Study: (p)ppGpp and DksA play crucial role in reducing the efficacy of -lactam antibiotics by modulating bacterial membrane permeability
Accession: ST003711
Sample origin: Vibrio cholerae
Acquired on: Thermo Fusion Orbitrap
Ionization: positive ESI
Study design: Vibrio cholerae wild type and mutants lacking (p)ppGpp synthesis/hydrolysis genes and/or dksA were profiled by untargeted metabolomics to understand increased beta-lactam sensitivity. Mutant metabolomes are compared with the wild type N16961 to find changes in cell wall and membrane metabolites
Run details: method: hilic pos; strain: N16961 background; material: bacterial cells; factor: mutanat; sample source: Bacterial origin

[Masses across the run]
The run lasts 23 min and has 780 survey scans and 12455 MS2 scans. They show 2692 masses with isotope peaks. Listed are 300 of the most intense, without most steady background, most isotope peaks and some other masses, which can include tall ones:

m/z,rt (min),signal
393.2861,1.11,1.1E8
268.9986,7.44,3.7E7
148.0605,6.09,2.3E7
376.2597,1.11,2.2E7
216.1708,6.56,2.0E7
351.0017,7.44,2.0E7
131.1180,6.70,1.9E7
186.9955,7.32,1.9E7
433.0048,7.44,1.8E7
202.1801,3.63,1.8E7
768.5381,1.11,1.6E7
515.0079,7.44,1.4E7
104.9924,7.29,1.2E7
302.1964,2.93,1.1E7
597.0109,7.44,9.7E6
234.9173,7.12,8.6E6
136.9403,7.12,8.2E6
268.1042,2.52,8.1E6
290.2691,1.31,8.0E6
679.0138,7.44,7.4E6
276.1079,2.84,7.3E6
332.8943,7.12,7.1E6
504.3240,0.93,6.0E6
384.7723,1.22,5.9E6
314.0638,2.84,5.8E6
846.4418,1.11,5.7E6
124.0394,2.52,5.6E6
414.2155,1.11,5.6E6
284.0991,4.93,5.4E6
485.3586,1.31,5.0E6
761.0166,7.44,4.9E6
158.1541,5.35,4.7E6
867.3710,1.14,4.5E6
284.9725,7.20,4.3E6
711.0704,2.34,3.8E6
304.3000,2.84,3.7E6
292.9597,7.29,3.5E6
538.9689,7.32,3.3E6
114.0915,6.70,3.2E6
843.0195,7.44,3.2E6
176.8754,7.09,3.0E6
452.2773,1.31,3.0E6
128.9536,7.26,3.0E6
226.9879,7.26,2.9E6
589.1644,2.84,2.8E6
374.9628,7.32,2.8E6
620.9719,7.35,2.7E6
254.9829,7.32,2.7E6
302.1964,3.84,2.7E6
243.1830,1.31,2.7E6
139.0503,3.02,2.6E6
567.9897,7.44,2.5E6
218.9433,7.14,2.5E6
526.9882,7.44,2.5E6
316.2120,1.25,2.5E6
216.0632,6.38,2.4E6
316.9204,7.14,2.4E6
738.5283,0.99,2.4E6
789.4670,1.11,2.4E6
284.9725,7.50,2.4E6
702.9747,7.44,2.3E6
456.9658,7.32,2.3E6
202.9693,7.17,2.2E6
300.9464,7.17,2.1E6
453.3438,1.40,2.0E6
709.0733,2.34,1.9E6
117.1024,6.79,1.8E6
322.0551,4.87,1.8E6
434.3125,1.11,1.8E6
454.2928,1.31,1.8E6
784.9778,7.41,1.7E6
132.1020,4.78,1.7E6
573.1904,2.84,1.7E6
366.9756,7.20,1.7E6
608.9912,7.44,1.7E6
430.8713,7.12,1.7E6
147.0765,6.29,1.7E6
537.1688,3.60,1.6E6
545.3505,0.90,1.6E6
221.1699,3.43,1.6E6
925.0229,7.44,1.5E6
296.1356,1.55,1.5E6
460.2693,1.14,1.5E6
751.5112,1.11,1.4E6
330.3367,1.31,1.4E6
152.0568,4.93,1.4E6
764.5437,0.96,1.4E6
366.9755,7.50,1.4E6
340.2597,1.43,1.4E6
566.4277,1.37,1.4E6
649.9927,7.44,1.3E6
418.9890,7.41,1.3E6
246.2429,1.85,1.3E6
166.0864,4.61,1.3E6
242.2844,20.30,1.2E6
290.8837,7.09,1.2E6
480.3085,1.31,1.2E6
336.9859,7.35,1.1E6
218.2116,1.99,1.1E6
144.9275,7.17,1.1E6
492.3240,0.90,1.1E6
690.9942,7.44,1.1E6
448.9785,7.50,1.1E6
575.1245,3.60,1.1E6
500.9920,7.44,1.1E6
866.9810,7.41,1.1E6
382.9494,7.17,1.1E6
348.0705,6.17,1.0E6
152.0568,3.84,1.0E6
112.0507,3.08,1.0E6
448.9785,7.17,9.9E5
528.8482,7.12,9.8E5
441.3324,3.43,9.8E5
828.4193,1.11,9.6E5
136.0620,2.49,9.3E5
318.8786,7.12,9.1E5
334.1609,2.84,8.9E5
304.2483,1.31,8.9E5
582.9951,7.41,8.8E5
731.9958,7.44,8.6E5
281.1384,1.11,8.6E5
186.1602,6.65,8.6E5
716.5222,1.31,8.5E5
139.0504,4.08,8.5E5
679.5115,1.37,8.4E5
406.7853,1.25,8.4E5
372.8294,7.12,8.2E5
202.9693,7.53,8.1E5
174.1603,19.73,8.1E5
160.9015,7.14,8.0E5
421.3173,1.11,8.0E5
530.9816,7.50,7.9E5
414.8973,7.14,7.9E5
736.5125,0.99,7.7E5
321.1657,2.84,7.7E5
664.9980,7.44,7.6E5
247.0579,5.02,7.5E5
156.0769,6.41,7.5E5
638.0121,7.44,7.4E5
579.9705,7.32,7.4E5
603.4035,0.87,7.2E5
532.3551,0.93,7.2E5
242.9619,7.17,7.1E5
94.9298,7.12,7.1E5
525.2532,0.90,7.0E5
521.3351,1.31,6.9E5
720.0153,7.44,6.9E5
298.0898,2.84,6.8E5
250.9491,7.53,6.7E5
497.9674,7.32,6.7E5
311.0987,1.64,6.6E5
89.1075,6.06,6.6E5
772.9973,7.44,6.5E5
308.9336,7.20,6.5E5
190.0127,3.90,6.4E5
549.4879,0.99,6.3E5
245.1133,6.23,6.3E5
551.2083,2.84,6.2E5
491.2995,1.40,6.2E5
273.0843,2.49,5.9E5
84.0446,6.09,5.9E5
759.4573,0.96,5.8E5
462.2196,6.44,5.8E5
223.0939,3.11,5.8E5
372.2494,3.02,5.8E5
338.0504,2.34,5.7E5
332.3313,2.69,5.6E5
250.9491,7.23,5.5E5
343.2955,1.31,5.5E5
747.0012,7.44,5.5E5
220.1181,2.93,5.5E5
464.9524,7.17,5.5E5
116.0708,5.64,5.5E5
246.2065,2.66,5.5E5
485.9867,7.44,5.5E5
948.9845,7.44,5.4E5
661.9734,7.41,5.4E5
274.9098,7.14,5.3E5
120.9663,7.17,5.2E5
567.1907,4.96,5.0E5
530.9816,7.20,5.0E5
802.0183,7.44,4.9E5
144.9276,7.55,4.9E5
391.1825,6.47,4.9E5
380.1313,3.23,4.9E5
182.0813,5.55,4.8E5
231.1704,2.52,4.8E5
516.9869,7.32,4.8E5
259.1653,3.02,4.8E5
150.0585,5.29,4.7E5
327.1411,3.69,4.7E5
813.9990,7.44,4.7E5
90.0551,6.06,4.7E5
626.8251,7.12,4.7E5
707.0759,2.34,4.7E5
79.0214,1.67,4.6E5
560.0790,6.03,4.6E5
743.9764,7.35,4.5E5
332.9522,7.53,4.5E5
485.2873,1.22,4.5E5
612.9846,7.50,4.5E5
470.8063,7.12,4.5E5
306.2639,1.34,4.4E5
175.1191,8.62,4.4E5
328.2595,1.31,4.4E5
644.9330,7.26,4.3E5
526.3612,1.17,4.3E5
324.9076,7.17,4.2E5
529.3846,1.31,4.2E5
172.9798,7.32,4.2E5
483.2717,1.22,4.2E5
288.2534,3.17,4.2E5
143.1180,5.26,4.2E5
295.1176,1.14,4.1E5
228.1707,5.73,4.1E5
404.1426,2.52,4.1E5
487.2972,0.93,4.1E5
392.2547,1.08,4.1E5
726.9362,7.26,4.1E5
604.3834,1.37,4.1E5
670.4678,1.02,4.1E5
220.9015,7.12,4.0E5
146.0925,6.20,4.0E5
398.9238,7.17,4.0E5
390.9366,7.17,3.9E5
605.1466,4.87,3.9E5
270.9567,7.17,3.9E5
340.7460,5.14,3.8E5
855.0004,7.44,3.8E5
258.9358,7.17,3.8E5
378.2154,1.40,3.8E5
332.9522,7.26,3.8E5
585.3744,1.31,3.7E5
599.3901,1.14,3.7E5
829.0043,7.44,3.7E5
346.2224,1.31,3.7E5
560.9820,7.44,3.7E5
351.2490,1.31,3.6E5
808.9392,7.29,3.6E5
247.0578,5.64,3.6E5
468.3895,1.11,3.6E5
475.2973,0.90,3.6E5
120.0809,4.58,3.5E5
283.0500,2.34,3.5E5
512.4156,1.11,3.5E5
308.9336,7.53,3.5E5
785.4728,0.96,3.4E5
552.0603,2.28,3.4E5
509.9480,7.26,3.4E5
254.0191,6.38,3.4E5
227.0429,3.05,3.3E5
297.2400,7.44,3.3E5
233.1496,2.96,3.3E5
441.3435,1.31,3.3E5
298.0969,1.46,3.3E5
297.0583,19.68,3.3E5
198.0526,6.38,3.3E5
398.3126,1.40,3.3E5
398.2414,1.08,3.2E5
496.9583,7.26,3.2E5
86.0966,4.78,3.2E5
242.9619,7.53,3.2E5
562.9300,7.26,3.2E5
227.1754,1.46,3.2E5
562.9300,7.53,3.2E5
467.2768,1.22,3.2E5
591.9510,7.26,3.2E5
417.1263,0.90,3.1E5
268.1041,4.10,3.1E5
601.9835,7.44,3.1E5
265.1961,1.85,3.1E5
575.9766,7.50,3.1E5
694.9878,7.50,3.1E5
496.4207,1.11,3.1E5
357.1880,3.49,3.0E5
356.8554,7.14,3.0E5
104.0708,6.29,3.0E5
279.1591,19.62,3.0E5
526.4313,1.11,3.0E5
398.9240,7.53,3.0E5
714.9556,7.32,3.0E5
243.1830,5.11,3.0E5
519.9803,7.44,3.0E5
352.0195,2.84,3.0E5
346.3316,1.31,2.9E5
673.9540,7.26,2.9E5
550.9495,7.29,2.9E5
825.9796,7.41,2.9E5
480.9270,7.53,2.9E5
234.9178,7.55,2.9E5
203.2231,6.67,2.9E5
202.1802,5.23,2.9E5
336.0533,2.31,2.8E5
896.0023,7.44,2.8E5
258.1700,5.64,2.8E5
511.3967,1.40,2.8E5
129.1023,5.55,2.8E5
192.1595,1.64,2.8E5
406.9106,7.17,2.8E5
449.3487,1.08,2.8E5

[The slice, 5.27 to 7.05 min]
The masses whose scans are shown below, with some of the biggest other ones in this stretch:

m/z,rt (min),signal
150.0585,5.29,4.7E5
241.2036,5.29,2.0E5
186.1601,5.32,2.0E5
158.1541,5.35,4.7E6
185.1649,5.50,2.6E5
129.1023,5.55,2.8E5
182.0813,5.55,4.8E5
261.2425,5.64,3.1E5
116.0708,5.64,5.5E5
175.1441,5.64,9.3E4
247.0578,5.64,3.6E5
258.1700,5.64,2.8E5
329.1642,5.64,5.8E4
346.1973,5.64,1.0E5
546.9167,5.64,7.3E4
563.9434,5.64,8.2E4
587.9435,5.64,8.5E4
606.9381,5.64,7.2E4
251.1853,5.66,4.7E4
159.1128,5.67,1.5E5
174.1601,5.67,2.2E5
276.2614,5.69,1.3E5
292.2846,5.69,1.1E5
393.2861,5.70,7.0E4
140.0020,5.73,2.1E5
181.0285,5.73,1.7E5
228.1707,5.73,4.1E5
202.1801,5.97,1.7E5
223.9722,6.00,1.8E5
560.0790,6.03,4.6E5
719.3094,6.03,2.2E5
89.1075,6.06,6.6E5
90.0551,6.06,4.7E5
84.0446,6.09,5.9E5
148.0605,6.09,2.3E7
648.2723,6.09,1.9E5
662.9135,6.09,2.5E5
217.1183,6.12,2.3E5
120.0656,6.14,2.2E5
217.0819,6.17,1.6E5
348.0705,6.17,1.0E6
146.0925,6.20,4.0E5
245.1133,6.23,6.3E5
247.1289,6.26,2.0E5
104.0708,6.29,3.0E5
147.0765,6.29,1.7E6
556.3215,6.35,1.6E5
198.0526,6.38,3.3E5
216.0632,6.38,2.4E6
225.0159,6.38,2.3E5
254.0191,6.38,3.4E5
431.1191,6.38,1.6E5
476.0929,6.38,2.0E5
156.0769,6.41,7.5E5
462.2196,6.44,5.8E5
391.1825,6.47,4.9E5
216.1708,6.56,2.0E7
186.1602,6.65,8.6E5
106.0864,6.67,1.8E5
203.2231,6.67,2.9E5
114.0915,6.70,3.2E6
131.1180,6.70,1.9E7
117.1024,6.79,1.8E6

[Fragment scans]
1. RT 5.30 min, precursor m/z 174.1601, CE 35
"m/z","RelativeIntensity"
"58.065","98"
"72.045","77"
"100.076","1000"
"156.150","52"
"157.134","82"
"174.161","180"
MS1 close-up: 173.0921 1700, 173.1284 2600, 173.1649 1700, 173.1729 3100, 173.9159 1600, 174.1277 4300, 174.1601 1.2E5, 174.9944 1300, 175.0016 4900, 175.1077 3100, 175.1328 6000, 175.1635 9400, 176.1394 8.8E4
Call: Ion formula C8H20N3O+; adduct and structure open. Confidence 1.00. Class: Carboxylic acids and derivatives.
Annotated peaks:
- m/z 174.161 C8H20N3O+ (precursor)
- m/z 157.134 C8H17N2O+ (NH3 lost)
- m/z 156.150 C8H18N3+ (H2O lost)
- m/z 100.076 C5H10NO+ (C3H10N2 lost)
- m/z 72.045 C3H6NO+
- m/z 58.065 C3H8N+

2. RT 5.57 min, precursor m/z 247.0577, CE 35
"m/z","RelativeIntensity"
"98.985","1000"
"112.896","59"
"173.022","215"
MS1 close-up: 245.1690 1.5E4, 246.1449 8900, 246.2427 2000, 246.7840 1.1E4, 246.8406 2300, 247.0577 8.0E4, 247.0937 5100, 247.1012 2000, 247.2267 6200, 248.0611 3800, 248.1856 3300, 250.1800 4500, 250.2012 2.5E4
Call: Likely glycero-3-phospho-(1'-glycerol), O=P(O)(OCC(O)CO)OCC(O)CO (C6H15O8P, [M+H]+). Confidence 0.71.
Annotated peaks:
- m/z 173.022 C3H10O6P+ (C3H6O2 lost)
- m/z 98.985 H4O4P+
Ranked candidates for C6H15O8P [M+H]+:
- glycero-3-phospho-(1'-glycerol), O=P(O)(OCC(O)CO)OCC(O)CO 0.71
- O=P(O)(OCC(O)CO)OC(CO)CO 0.04
- other 0.25

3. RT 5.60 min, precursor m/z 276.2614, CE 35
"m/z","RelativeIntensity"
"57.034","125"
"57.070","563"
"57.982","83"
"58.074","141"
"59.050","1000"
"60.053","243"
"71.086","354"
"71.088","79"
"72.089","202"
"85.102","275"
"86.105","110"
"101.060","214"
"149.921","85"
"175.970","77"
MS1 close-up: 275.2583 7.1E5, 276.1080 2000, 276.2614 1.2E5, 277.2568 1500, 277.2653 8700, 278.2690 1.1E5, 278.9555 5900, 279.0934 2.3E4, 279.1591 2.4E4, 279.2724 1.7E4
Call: Ion C16H35O3+, likely [M+H]+ of C16H34O3; structure open. What was isolated is the M+1 isotope of that ion. Confidence 0.91.

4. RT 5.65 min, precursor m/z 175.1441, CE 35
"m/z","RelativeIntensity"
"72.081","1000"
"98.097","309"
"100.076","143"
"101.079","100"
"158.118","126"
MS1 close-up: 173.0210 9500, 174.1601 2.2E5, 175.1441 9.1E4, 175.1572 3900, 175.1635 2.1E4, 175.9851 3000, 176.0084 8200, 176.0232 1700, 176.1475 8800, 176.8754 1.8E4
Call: Ion C8H19N2O2+, likely [M+H]+ of C8H18N2O2; structure open. Confidence 0.90.
Annotated peaks:
- m/z 158.118 C8H16NO2+ (NH3 lost)
- m/z 100.076 C5H10NO+ (C3H9NO lost)
- m/z 98.097 C6H12N+ (C2H7NO2 lost)
- m/z 72.081 C4H10N+
Ranked candidates for C8H18N2O2 [M+H]+:
- CC(CC(=O)O)NCCCCN 0.15
- methyl 2-(4-aminobutylamino)propanoate, COC(=O)C(C)NCCCCN 0.03
- other 0.82

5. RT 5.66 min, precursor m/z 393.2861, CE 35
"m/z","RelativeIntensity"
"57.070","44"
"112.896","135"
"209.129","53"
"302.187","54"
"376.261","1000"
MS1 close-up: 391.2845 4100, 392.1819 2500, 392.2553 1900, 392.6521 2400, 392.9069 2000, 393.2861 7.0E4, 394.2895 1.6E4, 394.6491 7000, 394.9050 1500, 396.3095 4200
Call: Tentatively CC(C)(C)C(=O)Nc1cc(NC(=O)C(C)(C)C)cc(NC(=O)C(C)(C)C)c1 (C21H33N3O3, [M+NH4]+). Confidence 0.61. Class: Benzene and substituted derivatives. This scan alone may not settle the call.
Annotated peaks:
- m/z 376.261 C21H34N3O3+ (NH3 lost)
- m/z 209.129 C11H17N2O2+
- m/z 57.070 C4H9+
Ranked candidates for C21H33N3O3 [M+NH4]+:
- CC(C)(C)C(=O)Nc1cc(NC(=O)C(C)(C)C)cc(NC(=O)C(C)(C)C)c1 0.61
- N-[3,5-bis(2-methylbutanoylamino)phenyl]-2-methylbutanamide, CCC(C)C(=O)Nc1cc(NC(=O)C(C)CC)cc(NC(=O)C(C)CC)c1 0.04
- other 0.35

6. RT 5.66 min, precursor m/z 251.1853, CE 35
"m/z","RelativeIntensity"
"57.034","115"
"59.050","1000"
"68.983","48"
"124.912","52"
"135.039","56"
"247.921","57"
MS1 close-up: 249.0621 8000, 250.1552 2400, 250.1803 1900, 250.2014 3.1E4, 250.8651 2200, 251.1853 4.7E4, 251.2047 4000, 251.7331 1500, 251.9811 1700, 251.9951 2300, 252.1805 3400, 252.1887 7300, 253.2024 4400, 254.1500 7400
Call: Tentatively Tetrapropylene glycol, CC(O)COC(C)COC(C)COC(C)CO (C12H26O5, [M+H]+). Confidence 0.64. Class: Organooxygen compounds.
Annotated peaks:
- m/z 59.050 C3H7O+
- m/z 57.034 C3H5O+
Ranked candidates for C12H26O5 [M+H]+:
- Tetrapropylene glycol, CC(O)COC(C)COC(C)COC(C)CO 0.64
- CC(O)COC(C)COCC(C)OCC(C)O 0.06
- other 0.30

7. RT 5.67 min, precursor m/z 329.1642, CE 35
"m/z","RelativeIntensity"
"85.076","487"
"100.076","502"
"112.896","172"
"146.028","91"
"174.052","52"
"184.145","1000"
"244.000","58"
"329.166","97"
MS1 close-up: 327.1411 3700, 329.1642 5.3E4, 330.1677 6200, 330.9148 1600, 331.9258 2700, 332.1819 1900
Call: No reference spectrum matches. Formula candidates: C14H25N4O3S+, score 0.32.

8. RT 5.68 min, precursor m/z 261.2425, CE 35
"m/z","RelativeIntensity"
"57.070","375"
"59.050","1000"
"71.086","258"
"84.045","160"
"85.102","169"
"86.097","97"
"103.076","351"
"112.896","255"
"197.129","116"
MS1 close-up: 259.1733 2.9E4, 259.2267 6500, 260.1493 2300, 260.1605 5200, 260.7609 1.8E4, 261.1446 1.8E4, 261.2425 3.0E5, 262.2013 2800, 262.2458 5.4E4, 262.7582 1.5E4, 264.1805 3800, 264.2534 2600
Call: Ion C15H33O3+, likely [M+H]+ of C15H32O3; structure open. Confidence 0.96. Class: Organooxygen compounds.
Annotated peaks:
- m/z 103.076 C5H11O2+
- m/z 85.102 C6H13+
- m/z 71.086 C5H11+
- m/z 59.050 C3H7O+
- m/z 57.070 C4H9+
Ranked candidates for C15H32O3 [M+H]+:
- 1-[2-(2-methoxyethoxy)ethoxy]decane, CCCCCCCCCCOCCOCCOC 0.45
- other 0.55

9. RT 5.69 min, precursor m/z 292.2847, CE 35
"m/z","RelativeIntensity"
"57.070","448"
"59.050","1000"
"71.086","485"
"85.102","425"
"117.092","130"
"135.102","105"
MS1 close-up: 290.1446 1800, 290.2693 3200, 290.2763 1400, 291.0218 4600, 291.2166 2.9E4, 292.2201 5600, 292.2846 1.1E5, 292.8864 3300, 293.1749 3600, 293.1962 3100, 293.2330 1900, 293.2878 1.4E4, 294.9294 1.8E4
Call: Ion C16H38NO3+, likely [M+NH4]+ of C16H34O3; structure open. Confidence 0.95.
Annotated peaks:
- m/z 135.102 C6H15O3+
- m/z 117.092 C6H13O2+
- m/z 85.102 C6H13+
- m/z 71.086 C5H11+
- m/z 59.050 C3H7O+
- m/z 57.070 C4H9+

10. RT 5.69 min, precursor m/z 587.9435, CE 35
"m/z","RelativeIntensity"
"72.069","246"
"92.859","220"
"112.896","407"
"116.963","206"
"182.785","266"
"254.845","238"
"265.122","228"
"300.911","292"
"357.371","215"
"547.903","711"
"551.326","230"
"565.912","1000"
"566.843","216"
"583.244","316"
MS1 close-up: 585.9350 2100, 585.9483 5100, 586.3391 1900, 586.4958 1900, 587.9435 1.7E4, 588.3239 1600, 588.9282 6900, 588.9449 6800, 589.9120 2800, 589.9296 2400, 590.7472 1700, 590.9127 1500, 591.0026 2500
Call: Reads as inorganic or metal-containing ion. Confidence 0.65.

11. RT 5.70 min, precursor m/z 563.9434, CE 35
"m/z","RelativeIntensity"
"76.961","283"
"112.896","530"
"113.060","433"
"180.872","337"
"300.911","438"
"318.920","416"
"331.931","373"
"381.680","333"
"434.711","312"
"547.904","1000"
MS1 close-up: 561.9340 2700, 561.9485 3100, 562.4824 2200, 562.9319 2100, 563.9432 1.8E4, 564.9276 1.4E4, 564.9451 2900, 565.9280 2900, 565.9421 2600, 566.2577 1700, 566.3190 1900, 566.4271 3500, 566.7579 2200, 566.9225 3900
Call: Reads as inorganic or metal-containing ion. Confidence 0.65.

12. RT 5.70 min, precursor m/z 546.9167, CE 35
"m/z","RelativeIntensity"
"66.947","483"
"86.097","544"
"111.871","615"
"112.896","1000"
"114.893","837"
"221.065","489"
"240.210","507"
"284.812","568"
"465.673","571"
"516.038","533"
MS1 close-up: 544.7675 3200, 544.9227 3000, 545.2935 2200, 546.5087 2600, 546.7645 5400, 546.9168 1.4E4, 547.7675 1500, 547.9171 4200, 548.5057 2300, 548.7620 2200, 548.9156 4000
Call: Reads as inorganic or metal-containing ion. Confidence 0.65.

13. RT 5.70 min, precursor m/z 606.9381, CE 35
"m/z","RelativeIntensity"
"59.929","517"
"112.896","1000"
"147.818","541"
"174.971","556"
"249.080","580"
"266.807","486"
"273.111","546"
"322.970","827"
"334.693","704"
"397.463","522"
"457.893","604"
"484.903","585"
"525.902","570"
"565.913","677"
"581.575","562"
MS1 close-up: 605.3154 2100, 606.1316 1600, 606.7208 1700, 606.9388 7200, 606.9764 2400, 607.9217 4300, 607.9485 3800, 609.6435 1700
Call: Reads as inorganic or metal-containing ion. Confidence 0.65.

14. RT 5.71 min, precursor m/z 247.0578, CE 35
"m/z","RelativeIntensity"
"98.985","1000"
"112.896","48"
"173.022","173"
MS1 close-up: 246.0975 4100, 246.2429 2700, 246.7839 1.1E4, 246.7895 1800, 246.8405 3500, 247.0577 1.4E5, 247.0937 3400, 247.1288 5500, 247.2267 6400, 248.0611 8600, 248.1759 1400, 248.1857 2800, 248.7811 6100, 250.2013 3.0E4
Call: Likely glycero-3-phospho-(1'-glycerol), O=P(O)(OCC(O)CO)OCC(O)CO (C6H15O8P, [M+H]+). Confidence 0.71.
Annotated peaks:
- m/z 173.022 C3H10O6P+ (C3H6O2 lost)
- m/z 98.985 H4O4P+
Ranked candidates for C6H15O8P [M+H]+:
- glycero-3-phospho-(1'-glycerol), O=P(O)(OCC(O)CO)OCC(O)CO 0.71
- O=P(O)(OCC(O)CO)OC(CO)CO 0.04
- other 0.25

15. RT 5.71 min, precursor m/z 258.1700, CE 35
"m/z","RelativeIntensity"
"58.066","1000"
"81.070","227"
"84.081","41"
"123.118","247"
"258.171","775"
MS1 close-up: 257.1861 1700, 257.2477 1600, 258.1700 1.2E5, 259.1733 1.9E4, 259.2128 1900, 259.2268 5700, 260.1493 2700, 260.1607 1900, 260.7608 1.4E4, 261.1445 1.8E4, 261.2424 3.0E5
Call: Ion C13H24NO4+, likely [M+H]+ of C13H23NO4; structure open. Confidence 0.99.
Annotated peaks:
- m/z 258.171 C13H24NO4+ (precursor)
- m/z 123.118 C9H15+
- m/z 84.081 C5H10N+
- m/z 81.070 C6H9+
- m/z 58.066 C3H8N+
Ranked candidates for C13H23NO4 [M+H]+:
- 4-oxo-4-(2,2,6,6-tetramethylpiperidin-4-yl)oxybutanoic acid, CC1(C)CC(OC(=O)CCC(=O)O)CC(C)(C)N1 0.22
- COC(=O)CC(=O)OC1CC(C)(C)NC(C)(C)C1 0.07
- other 0.71

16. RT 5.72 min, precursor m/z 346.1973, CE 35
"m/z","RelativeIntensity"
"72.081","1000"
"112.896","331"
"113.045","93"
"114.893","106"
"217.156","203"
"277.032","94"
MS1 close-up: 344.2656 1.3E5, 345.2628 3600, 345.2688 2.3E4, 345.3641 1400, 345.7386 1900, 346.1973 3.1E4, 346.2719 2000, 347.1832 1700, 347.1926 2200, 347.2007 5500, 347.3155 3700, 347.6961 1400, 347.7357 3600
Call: Ion C15H28N3O6+, likely [M+H]+ of C15H27N3O6; structure open. Confidence 0.93. Class: Carboxylic acids and derivatives. This scan alone may not settle the call.
Annotated peaks:
- m/z 217.156 C10H21N2O3+
- m/z 72.081 C4H10N+

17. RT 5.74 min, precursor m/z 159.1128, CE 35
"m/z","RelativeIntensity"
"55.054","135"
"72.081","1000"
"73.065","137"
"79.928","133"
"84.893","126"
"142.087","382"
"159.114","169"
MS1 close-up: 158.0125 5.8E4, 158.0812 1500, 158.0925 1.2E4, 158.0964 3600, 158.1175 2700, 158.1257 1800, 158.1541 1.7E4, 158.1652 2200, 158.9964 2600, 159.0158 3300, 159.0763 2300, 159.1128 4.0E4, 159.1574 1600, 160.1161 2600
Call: Ion C7H15N2O2+, likely [M+H]+ of C7H14N2O2; structure open. Confidence 0.94.
Annotated peaks:
- m/z 159.114 C7H15N2O2+ (precursor)
- m/z 142.087 C7H12NO2+ (NH3 lost)
- m/z 73.065 C4H9O+ (C3H6N2O lost)
- m/z 72.081 C4H10N+ (C3H5NO2 lost)
- m/z 55.054 C4H7+

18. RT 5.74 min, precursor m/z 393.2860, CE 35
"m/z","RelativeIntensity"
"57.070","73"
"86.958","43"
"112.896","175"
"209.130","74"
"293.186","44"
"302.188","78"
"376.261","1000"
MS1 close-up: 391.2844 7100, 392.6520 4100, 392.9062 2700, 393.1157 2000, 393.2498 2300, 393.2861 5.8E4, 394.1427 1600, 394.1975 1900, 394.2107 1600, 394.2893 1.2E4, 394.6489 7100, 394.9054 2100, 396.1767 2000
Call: [M+NH4]+ of C21H33N3O3; a weak lead is CC(C)(C)C(=O)Nc1cc(NC(=O)C(C)(C)C)cc(NC(=O)C(C)(C)C)c1 or something close to it. Confidence 0.51. Class: Benzene and substituted derivatives.
Annotated peaks:
- m/z 376.261 C21H34N3O3+ (NH3 lost)
- m/z 209.130 C11H17N2O2+
- m/z 57.070 C4H9+
Ranked candidates for C21H33N3O3 [M+NH4]+:
- CC(C)(C)C(=O)Nc1cc(NC(=O)C(C)(C)C)cc(NC(=O)C(C)(C)C)c1 0.36
- other 0.64

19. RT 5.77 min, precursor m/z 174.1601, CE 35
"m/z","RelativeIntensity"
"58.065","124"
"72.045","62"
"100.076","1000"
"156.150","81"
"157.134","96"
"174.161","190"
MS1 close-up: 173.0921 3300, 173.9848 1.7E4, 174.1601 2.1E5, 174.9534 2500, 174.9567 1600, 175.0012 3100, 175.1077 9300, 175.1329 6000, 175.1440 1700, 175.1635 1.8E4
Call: Ion formula C8H20N3O+; adduct and structure open. Confidence 1.00. Class: Carboxylic acids and derivatives.
Annotated peaks:
- m/z 174.161 C8H20N3O+ (precursor)
- m/z 157.134 C8H17N2O+ (NH3 lost)
- m/z 156.150 C8H18N3+ (H2O lost)
- m/z 100.076 C5H10NO+ (C3H10N2 lost)
- m/z 72.045 C3H6NO+
- m/z 58.065 C3H8N+

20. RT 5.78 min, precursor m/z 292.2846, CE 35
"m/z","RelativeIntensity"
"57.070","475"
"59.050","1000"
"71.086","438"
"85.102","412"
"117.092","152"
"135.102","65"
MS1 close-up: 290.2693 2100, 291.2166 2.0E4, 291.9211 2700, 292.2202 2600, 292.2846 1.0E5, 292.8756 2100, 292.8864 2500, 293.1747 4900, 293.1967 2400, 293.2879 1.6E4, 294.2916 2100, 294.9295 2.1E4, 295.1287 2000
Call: Ion C16H38NO3+, likely [M+NH4]+ of C16H34O3; structure open. Confidence 0.95.
Annotated peaks:
- m/z 135.102 C6H15O3+
- m/z 117.092 C6H13O2+
- m/z 85.102 C6H13+
- m/z 71.086 C5H11+
- m/z 59.050 C3H7O+
- m/z 57.070 C4H9+

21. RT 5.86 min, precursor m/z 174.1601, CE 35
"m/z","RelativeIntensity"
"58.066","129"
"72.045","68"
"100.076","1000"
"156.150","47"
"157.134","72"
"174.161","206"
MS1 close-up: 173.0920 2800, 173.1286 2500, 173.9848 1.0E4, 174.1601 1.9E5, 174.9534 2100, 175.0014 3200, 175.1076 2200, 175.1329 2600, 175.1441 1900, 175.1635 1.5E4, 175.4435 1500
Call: Ion formula C8H20N3O+; adduct and structure open. Confidence 1.00. Class: Carboxylic acids and derivatives.
Annotated peaks:
- m/z 174.161 C8H20N3O+ (precursor)
- m/z 157.134 C8H17N2O+ (NH3 lost)
- m/z 156.150 C8H18N3+ (H2O lost)
- m/z 100.076 C5H10NO+ (C3H10N2 lost)
- m/z 72.045 C3H6NO+
- m/z 58.066 C3H8N+

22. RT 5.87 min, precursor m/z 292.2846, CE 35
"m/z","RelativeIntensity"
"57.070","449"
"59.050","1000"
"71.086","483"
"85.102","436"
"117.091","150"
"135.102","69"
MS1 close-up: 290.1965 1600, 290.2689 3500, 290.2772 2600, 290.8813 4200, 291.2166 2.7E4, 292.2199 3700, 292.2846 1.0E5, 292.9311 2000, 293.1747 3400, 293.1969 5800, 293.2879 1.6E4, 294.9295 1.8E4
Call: Ion C16H38NO3+, likely [M+NH4]+ of C16H34O3; structure open. Confidence 0.95.
Annotated peaks:
- m/z 135.102 C6H15O3+
- m/z 117.091 C6H13O2+
- m/z 85.102 C6H13+
- m/z 71.086 C5H11+
- m/z 59.050 C3H7O+
- m/z 57.070 C4H9+

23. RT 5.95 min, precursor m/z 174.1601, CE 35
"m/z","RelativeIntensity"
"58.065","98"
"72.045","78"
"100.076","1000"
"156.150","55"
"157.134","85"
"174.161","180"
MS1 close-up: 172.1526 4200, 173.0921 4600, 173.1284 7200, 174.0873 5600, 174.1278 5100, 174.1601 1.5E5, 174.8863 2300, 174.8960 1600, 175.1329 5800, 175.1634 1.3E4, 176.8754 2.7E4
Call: Ion formula C8H20N3O+; adduct and structure open. Confidence 1.00. Class: Carboxylic acids and derivatives.
Annotated peaks:
- m/z 174.161 C8H20N3O+ (precursor)
- m/z 157.134 C8H17N2O+ (NH3 lost)
- m/z 156.150 C8H18N3+ (H2O lost)
- m/z 100.076 C5H10NO+ (C3H10N2 lost)
- m/z 72.045 C3H6NO+
- m/z 58.065 C3H8N+

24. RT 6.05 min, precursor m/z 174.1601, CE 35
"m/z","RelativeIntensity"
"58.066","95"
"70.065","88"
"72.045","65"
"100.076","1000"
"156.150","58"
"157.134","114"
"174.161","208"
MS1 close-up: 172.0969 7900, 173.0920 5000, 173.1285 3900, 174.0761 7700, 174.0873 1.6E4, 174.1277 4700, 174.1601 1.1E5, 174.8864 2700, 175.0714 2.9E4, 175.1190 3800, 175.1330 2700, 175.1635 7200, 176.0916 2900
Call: Ion formula C8H20N3O+; adduct and structure open. Confidence 1.00. Class: Carboxylic acids and derivatives.
Annotated peaks:
- m/z 174.161 C8H20N3O+ (precursor)
- m/z 157.134 C8H17N2O+ (NH3 lost)
- m/z 156.150 C8H18N3+ (H2O lost)
- m/z 100.076 C5H10NO+ (C3H10N2 lost)
- m/z 72.045 C3H6NO+
- m/z 70.065 C4H8N+
- m/z 58.066 C3H8N+

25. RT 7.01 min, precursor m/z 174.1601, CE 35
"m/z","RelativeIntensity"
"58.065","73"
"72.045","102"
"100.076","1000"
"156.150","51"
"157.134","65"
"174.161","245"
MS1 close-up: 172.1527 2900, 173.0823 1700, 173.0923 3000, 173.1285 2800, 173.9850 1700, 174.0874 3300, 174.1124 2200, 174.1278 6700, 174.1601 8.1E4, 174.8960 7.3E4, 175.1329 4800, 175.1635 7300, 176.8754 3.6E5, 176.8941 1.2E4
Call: [M+H]+ of C8H19N3O; a weak lead is N-[3-(3-aminopropylamino)propyl]acetamide, CC(=O)NCCCNCCCN or something close to it. Confidence 0.52. Class: Carboxylic acids and derivatives. The spectrum may be mixed.
Annotated peaks:
- m/z 174.161 C8H20N3O+ (precursor)
- m/z 157.134 C8H17N2O+ (NH3 lost)
- m/z 156.150 C8H18N3+ (H2O lost)
- m/z 100.076 C5H10NO+ (C3H10N2 lost)
- m/z 72.045 C3H6NO+
- m/z 58.065 C3H8N+
Ranked candidates for C8H19N3O [M+H]+:
- N-[3-(3-aminopropylamino)propyl]acetamide, CC(=O)NCCCNCCCN 0.38
- other 0.62

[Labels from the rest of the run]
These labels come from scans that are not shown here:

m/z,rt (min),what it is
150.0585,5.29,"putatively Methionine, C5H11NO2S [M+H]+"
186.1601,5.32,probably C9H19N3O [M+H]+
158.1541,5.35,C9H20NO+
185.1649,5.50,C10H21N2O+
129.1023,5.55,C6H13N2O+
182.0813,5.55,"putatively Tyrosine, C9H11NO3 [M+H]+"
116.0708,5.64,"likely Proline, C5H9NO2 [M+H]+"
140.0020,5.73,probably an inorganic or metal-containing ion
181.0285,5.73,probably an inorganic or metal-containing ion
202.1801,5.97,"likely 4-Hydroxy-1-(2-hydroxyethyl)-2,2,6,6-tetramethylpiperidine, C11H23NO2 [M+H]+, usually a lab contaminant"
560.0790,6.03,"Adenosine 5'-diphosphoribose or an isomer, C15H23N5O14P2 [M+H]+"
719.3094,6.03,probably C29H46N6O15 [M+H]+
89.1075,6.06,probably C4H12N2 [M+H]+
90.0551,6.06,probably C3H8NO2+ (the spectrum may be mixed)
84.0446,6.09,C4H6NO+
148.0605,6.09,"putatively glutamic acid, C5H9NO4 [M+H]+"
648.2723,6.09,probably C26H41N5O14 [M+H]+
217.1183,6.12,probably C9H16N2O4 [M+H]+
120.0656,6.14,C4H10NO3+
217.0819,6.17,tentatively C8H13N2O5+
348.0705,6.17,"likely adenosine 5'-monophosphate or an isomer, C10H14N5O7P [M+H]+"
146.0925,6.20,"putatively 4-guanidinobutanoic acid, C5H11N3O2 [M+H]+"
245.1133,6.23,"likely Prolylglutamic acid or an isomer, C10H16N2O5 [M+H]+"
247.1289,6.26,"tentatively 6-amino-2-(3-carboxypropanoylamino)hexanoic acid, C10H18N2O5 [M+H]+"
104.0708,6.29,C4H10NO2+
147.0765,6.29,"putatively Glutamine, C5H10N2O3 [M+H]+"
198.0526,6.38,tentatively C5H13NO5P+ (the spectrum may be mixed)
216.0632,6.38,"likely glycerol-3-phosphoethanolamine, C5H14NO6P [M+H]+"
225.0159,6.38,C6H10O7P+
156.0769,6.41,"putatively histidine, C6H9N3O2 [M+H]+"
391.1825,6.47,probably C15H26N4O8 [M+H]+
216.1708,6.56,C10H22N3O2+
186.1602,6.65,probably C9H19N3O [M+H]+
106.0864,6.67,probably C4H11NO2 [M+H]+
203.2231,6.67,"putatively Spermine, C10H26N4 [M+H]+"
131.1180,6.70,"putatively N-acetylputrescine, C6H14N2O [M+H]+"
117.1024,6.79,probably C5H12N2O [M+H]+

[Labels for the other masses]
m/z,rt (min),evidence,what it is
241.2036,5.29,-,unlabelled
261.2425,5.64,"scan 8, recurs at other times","probably C15H32O3 [M+H]+ (perhaps background, or a peak's tail)"
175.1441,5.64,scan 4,probably C8H18N2O2 [M+H]+
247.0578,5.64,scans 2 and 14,"likely glycero-3-phospho-(1'-glycerol), C6H15O8P [M+H]+"
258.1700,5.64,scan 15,probably C13H23NO4 [M+H]+
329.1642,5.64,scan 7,unlabelled
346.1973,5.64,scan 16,probably C15H27N3O6 [M+H]+
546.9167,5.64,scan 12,probably an inorganic or metal-containing ion
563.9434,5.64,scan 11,probably an inorganic or metal-containing ion
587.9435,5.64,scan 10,probably an inorganic or metal-containing ion
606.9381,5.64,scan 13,probably an inorganic or metal-containing ion
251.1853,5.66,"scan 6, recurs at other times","tentatively Tetrapropylene glycol, C12H26O5 [M+H]+, usually a lab contaminant (perhaps background, or a peak's tail)"
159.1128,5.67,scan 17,probably C7H14N2O2 [M+H]+
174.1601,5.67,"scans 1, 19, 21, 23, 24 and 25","tentatively N-[3-(3-aminopropylamino)propyl]acetamide or an isomer, C8H19N3O [M+H]+ (the spectrum may be mixed)"
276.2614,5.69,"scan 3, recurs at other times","perhaps an isotope peak of C16H35O3+ (perhaps background, or a peak's tail)"
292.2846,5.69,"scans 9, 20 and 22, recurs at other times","probably C16H34O3 [M+NH4]+ (perhaps background, or a peak's tail)"
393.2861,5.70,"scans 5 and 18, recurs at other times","tentatively CC(C)(C)C(=O)Nc1cc(NC(=O)C(C)(C)C)cc(NC(=O)C(C)(C)C)c1, C21H33N3O3 [M+NH4]+, usually a lab contaminant (perhaps background, or a peak's tail)"
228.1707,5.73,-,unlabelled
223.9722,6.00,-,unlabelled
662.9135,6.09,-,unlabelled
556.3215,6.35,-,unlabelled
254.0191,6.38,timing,probably [M+K]+ of the molecule that gives 216.0632 (likely glycerol-3-phosphoethanolamine)
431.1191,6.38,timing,probably [2M+H]+ of the molecule that gives 216.0632 (likely glycerol-3-phosphoethanolamine)
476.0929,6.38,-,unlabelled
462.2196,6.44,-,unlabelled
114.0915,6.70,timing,probably [M+H-NH3]+ of the molecule that gives 131.1180 (putatively N-acetylputrescine)

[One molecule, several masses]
- At 6.38 min, 3 masses probably come from one molecule, likely glycerol-3-phosphoethanolamine (C5H14NO6P): 216.0632 [M+H]+, 254.0191 [M+K]+ and 431.1191 [2M+H]+.
- At 6.70 min, 2 masses probably come from one molecule, putatively N-acetylputrescine (C6H14N2O): 131.1180 [M+H]+ and 114.0915 [M+H-NH3]+.